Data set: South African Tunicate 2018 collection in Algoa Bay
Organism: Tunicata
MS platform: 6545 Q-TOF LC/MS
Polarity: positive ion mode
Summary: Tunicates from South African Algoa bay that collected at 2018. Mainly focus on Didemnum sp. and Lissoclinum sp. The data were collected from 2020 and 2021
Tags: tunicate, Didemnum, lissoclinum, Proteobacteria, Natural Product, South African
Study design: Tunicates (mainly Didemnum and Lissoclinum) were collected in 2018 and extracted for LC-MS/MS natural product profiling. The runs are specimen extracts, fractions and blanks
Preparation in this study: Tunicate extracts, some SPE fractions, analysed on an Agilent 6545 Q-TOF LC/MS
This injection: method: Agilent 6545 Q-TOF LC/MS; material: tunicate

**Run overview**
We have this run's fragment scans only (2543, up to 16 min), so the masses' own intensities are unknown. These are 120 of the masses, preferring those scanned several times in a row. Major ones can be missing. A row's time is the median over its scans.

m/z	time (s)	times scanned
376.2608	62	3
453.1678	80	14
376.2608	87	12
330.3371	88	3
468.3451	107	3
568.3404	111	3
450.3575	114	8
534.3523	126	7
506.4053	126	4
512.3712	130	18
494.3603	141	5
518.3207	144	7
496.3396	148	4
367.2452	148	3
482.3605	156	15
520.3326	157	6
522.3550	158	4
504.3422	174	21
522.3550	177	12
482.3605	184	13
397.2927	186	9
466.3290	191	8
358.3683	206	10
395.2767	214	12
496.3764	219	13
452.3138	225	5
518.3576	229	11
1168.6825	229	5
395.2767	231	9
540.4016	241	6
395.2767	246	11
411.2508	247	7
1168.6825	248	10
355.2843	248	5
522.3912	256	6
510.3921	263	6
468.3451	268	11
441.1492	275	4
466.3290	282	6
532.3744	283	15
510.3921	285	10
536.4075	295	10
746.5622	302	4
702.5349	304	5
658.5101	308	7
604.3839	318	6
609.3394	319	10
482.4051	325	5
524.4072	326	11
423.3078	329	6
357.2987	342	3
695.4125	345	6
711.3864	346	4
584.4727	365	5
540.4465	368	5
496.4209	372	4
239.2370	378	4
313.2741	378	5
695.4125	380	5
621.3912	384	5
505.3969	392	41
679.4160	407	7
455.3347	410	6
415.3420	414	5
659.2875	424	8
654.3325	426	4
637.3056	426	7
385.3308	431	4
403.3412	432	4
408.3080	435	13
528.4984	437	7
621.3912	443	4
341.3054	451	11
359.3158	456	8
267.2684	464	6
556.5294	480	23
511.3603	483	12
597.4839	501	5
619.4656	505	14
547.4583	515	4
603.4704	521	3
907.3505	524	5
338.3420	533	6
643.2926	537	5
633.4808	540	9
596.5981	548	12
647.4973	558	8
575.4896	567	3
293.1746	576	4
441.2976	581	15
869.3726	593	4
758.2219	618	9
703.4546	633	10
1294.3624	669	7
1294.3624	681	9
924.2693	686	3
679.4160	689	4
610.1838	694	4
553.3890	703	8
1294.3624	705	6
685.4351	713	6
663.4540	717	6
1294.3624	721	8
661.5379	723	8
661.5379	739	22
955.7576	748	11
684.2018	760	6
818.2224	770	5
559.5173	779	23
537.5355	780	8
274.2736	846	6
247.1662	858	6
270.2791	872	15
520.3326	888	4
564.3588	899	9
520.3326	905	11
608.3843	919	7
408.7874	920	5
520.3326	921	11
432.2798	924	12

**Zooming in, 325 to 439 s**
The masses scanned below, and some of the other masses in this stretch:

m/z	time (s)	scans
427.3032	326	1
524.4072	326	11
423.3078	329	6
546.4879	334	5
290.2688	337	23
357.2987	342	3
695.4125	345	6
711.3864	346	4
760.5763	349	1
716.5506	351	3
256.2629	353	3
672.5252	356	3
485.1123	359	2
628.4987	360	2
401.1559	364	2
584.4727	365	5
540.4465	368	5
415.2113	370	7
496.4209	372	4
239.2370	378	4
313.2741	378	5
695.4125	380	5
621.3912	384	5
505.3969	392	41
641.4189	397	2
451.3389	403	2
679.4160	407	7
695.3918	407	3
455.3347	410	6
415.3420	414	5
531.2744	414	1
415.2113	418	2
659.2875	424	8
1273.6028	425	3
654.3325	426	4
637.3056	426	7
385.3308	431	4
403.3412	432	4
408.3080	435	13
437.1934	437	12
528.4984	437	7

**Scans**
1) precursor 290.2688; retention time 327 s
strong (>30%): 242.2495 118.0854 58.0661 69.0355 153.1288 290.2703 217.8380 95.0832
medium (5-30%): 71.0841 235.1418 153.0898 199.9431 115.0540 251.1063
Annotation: The ion is C16H36NO3+. This scan alone may not settle the call.

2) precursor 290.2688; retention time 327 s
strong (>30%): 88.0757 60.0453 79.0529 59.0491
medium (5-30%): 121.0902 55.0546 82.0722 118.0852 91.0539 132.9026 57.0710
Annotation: Likely formula C16H35NO3 ([M+H]+, ion C16H36NO3+).
Structure candidates, most likely first: methyl 15-hydroxypentadecanoate, COC(=O)CCCCCCCCCCCCCCO as [M+NH4]+: 0.12; 3-[2-hydroxydodecyl(methyl)amino]propane-1,2-diol, CCCCCCCCCCC(O)CN(C)CC(O)CO as [M+H]+: 0.04; other: 0.84
Peaks: 118.0852 C5H12NO2+; 91.0539 C7H7+; 88.0757 C4H10NO+; 60.0453 C2H6NO+; 59.0491 C3H7O+; 55.0546 C4H7+

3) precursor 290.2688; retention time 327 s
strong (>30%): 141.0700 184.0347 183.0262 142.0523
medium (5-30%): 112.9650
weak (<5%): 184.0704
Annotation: Tentative composition C16H36NO3+. Much of the strong signal is not assigned to this ion.

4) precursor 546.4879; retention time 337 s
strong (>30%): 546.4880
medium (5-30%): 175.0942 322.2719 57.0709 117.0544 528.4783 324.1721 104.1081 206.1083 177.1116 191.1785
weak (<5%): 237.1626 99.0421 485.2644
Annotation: Tentative composition C35H64NO3+. This scan alone may not settle the call.

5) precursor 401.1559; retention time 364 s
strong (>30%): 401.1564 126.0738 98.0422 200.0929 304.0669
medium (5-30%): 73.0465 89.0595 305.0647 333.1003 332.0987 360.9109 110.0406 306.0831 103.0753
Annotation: By mass alone: 103.0753 C5H11O2+, 89.0595 C4H9O2+. Possible markers: 89.0595 (polyethylene glycol unit).

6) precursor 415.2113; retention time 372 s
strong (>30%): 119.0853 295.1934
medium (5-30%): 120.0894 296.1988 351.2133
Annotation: Tentative composition C24H31O6+.
Peaks: 119.0853 C9H11+

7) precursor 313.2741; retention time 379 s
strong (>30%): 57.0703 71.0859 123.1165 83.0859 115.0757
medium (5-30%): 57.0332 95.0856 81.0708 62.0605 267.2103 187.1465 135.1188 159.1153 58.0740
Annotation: The ion is C19H37O3+.
Peaks: 123.1165 C9H15+; 115.0757 C6H11O2+; 95.0856 C7H11+; 83.0859 C6H11+; 71.0859 C5H11+; 57.0703 C4H9+; 57.0332 C3H5O+

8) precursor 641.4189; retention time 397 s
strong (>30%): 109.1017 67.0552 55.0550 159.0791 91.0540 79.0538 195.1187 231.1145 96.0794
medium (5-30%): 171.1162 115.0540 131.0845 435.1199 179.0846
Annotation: Tentative composition C42H57O5+. Likely class: Prenol lipids. This scan alone may not settle the call.
Peaks: 179.0846 C14H11+; 171.1162 C13H15+; 131.0845 C10H11+; 115.0540 C9H7+; 109.1017 C8H13+; 91.0540 C7H7+; 79.0538 C6H7+; 55.0550 C4H7+

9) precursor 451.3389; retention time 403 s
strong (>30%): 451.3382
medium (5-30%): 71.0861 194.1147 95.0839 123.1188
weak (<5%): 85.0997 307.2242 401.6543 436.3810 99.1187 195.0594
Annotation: Likely formula C25H48O5 ([M+Na]+, ion C25H48NaO5+).
Peaks: 451.3382 C25H48NaO5+ precursor; 307.2242 C17H32NaO3+; 71.0861 C5H11+

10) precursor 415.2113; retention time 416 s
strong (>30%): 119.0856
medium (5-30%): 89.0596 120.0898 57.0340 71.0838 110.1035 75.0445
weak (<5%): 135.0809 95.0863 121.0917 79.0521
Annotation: Likely formula C24H30O6 ([M+H]+, ion C24H31O6+).
Structure candidates for C24H30O6 [M+H]+, most likely first: Austinoneol, C=C1C2(C)CC3=C(C)C4(C=CC(=O)OC4(C)C)CCC3(C)C1(C(=O)OC)C(=O)C2O: 0.14; other: 0.86
Peaks: 135.0809 C9H11O+; 119.0856 C9H11+; 95.0863 C7H11+; 75.0445 C3H7O2+; 57.0340 C3H5O+

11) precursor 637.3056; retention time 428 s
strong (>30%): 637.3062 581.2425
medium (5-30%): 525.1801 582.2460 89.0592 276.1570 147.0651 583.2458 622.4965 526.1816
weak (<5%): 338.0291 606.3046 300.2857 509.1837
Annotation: Likely formula C33H50O8P2 ([M+H]+, ion C33H51O8P2+). This scan alone may not settle the call.
Structure candidates for C33H50O8P2 [M+H]+, most likely first: CC(C)(C)c1ccc(OP2(=O)OCC3(CO2)COP(=O)(Oc2ccc(C(C)(C)C)cc2C(C)(C)C)OC3)c(C(C)(C)C)c1: 0.35; other: 0.65
Peaks: 637.3062 C33H51O8P2+ precursor; 581.2425 C29H43O8P2+ (C4H8 lost); 525.1801 C25H35O8P2+; 509.1837 C25H35O7P2+; 147.0651 C6H11O4+

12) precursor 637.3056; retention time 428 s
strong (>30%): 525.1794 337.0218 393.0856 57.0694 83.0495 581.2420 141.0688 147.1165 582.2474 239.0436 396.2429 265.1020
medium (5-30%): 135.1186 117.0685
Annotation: Likely formula C33H50O8P2 ([M+H]+, ion C33H51O8P2+). This scan alone may not settle the call.
Structure candidates for C33H50O8P2 [M+H]+, most likely first: CC(C)(C)c1ccc(OP2(=O)OCC3(CO2)COP(=O)(Oc2ccc(C(C)(C)C)cc2C(C)(C)C)OC3)c(C(C)(C)C)c1: 0.35; other: 0.65
Peaks: 581.2420 C29H43O8P2+ (C4H8 lost); 525.1794 C25H35O8P2+; 396.2429 C22H37O4P+•; 393.0856 C15H23O8P2+; 239.0436 C4H17O7P2+; 147.1165 C11H15+; 141.0688 C11H9+; 83.0495 C5H7O+; 57.0694 C4H9+

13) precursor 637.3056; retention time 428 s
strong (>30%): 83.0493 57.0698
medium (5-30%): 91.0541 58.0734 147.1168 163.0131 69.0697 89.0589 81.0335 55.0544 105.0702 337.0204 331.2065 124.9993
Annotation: Likely formula C33H50O8P2 ([M+H]+, ion C33H51O8P2+). This scan alone may not settle the call.
Structure candidates for C33H50O8P2 [M+H]+, most likely first: CC(C)(C)c1ccc(OP2(=O)OCC3(CO2)COP(=O)(Oc2ccc(C(C)(C)C)cc2C(C)(C)C)OC3)c(C(C)(C)C)c1: 0.35; other: 0.65
Peaks: 147.1168 C11H15+; 124.9993 C2H6O4P+; 105.0702 C8H9+; 91.0541 C7H7+; 83.0493 C5H7O+; 81.0335 C5H5O+; 69.0697 C5H9+; 57.0698 C4H9+; 55.0544 C4H7+

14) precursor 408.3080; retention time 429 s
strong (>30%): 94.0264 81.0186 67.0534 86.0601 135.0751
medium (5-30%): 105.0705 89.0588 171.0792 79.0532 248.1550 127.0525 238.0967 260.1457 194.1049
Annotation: By mass alone: 86.0601 C4H8NO+.

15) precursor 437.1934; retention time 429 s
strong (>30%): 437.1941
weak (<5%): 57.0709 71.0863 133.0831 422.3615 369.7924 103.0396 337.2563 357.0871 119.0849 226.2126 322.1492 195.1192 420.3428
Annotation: Tentative composition C24H30NaO6+. This scan alone may not settle the call.

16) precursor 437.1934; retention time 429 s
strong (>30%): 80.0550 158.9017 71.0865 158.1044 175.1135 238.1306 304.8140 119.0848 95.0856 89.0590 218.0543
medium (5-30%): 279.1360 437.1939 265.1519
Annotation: Tentative composition C24H30NaO6+. This scan alone may not settle the call. Much of the strong signal is not assigned to this ion.

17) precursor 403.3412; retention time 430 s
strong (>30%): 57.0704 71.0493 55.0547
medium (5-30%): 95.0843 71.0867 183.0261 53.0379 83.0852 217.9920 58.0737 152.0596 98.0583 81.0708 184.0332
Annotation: Tentative composition C23H47O5+.
Peaks: 83.0852 C6H11+; 71.0493 C4H7O+; 57.0704 C4H9+; 55.0547 C4H7+; 53.0379 C4H5+

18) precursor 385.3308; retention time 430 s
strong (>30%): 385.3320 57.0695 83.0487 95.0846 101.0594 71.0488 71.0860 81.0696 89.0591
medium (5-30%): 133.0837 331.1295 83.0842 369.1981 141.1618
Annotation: Likely formula C23H44O4 ([M+H]+, ion C23H45O4+). Likely class: Fatty Acyls.
Peaks: 385.3320 C23H45O4+ precursor; 101.0594 C5H9O2+; 95.0846 C7H11+; 83.0487 C5H7O+; 81.0696 C6H9+; 71.0860 C5H11+; 71.0488 C4H7O+; 57.0695 C4H9+

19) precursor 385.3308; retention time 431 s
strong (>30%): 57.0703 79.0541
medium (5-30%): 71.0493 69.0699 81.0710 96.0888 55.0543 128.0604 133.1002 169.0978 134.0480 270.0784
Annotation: Likely formula C23H44O4 ([M+H]+, ion C23H45O4+).
Peaks: 133.1002 C10H13+; 79.0541 C6H7+; 71.0493 C4H7O+; 69.0699 C5H9+; 57.0703 C4H9+; 55.0543 C4H7+

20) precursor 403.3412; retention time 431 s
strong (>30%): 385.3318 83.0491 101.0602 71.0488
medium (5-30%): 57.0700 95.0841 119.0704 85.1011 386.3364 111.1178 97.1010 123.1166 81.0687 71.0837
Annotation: Likely formula C23H46O5 ([M+H]+, ion C23H47O5+). Likely class: Fatty Acyls.
Peaks: 385.3318 C23H45O4+ (H2O lost); 123.1166 C9H15+; 119.0704 C5H11O3+; 101.0602 C5H9O2+; 97.1010 C7H13+; 85.1011 C6H13+; 83.0491 C5H7O+; 71.0488 C4H7O+; 57.0700 C4H9+

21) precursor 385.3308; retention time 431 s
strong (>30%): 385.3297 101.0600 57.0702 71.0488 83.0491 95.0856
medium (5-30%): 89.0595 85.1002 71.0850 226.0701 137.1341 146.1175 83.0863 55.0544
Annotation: Comes out with scan 20, and the two masses fit one molecule, C23H46O5, as [M+H]+ there and [M+H-H2O]+ here. The ion is then C23H45O4+.
Peaks: 385.3297 C23H45O4+ precursor; 101.0600 C5H9O2+; 95.0856 C7H11+; 85.1002 C6H13+; 83.0863 C6H11+; 83.0491 C5H7O+; 71.0850 C5H11+; 71.0488 C4H7O+; 57.0702 C4H9+; 55.0544 C4H7+

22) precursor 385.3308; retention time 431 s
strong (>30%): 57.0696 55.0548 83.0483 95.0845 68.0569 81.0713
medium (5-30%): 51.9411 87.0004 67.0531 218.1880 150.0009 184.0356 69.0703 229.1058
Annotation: Comes out with scan 20, and together they fit one molecule, C23H46O5, as [M+H]+ there and [M+H-H2O]+ here. That would make the ion C23H45O4+.
Peaks: 95.0845 C7H11+; 83.0483 C5H7O+; 69.0703 C5H9+; 57.0696 C4H9+; 55.0548 C4H7+

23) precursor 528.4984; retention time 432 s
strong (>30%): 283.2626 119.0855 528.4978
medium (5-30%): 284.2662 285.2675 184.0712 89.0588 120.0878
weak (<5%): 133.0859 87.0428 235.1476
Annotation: Tentative composition C32H66NO4+. This scan alone may not settle the call.
Peaks: 528.4978 C32H66NO4+ precursor; 283.2626 C18H35O2+; 119.0855 C9H11+

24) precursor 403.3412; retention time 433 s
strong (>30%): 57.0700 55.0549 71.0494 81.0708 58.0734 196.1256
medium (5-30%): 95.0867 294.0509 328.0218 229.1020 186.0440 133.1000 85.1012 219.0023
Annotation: Likely formula C23H46O5 ([M+H]+, ion C23H47O5+).

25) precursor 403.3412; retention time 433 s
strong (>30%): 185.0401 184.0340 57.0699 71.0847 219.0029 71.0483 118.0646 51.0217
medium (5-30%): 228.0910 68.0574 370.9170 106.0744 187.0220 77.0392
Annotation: Tentative composition C23H47O5+. This scan alone may not settle the call.

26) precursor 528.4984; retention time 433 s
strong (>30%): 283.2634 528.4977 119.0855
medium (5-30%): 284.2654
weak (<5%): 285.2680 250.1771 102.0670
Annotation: Tentative composition C32H66NO4+. This scan alone may not settle the call.
Peaks: 528.4977 C32H66NO4+ precursor; 283.2634 C18H35O2+; 119.0855 C9H11+

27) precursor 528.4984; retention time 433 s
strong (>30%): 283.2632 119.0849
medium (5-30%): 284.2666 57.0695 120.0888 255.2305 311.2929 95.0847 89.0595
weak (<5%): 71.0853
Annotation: Tentative composition C32H66NO4+. This scan alone may not settle the call.
Peaks: 283.2632 C18H35O2+; 255.2305 C16H31O2+; 119.0849 C9H11+; 95.0847 C7H11+; 71.0853 C5H11+; 57.0695 C4H9+

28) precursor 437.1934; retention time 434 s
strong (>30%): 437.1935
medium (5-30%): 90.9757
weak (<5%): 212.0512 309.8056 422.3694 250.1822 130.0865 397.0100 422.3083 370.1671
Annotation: Tentative composition C24H30NaO6+. This scan alone may not settle the call.

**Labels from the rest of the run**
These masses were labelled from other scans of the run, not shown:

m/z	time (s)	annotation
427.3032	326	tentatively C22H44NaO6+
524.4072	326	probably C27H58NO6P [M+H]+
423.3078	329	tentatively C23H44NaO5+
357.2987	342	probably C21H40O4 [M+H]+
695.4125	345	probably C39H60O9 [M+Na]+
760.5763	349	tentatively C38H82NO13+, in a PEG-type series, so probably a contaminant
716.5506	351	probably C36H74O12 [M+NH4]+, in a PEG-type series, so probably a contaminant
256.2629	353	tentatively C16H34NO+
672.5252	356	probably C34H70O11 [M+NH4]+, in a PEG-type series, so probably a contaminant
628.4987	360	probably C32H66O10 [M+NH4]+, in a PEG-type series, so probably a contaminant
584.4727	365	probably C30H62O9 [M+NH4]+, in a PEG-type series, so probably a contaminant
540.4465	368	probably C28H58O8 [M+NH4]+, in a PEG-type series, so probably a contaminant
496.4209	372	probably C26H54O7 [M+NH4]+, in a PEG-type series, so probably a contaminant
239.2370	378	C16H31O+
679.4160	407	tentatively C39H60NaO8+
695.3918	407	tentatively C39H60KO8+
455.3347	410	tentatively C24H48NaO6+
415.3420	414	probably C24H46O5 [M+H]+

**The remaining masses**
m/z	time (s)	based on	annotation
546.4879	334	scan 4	tentatively C35H64NO3+
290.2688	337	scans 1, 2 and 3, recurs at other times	probably C16H35NO3 [M+H]+ (perhaps background, or a peak's tail)
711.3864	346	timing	probably [M+K]+ of the molecule that gives 695.4125 (C39H60O9)
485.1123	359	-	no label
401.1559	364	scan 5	no label
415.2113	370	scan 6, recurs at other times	tentatively C24H31O6+ (perhaps background, or a peak's tail)
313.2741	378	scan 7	C19H37O3+
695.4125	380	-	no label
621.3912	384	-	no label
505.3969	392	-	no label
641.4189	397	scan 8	tentatively C42H57O5+
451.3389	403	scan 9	probably C25H48O5 [M+Na]+
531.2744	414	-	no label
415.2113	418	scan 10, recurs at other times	probably C24H30O6 [M+H]+ (perhaps background, or a peak's tail)
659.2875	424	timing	probably [M+Na]+ of the molecule that gives 637.3056 (C33H50O8P2)
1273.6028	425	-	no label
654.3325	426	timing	probably [M+NH4]+ of the molecule that gives 637.3056 (C33H50O8P2)
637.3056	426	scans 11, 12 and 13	probably C33H50O8P2 [M+H]+
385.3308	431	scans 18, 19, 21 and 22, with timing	probably [M+H-H2O]+ of the molecule that gives 403.3412 (C23H46O5)
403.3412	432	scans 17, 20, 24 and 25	probably C23H46O5 [M+H]+
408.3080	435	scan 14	no label
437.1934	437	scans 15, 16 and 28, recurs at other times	tentatively C24H30NaO6+ (perhaps background, or a peak's tail)
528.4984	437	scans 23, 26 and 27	tentatively C32H66NO4+

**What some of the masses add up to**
- At 345 s, 2 masses probably come from one molecule, C39H60O9: 695.4125 [M+Na]+ and 711.3864 [M+K]+.
- At 426 s, 3 masses probably come from one molecule, C33H50O8P2: 637.3056 [M+H]+, 659.2875 [M+Na]+ and 654.3325 [M+NH4]+.
- At 432 s, 2 masses probably come from one molecule, C23H46O5: 403.3412 [M+H]+ and 385.3308 [M+H-H2O]+.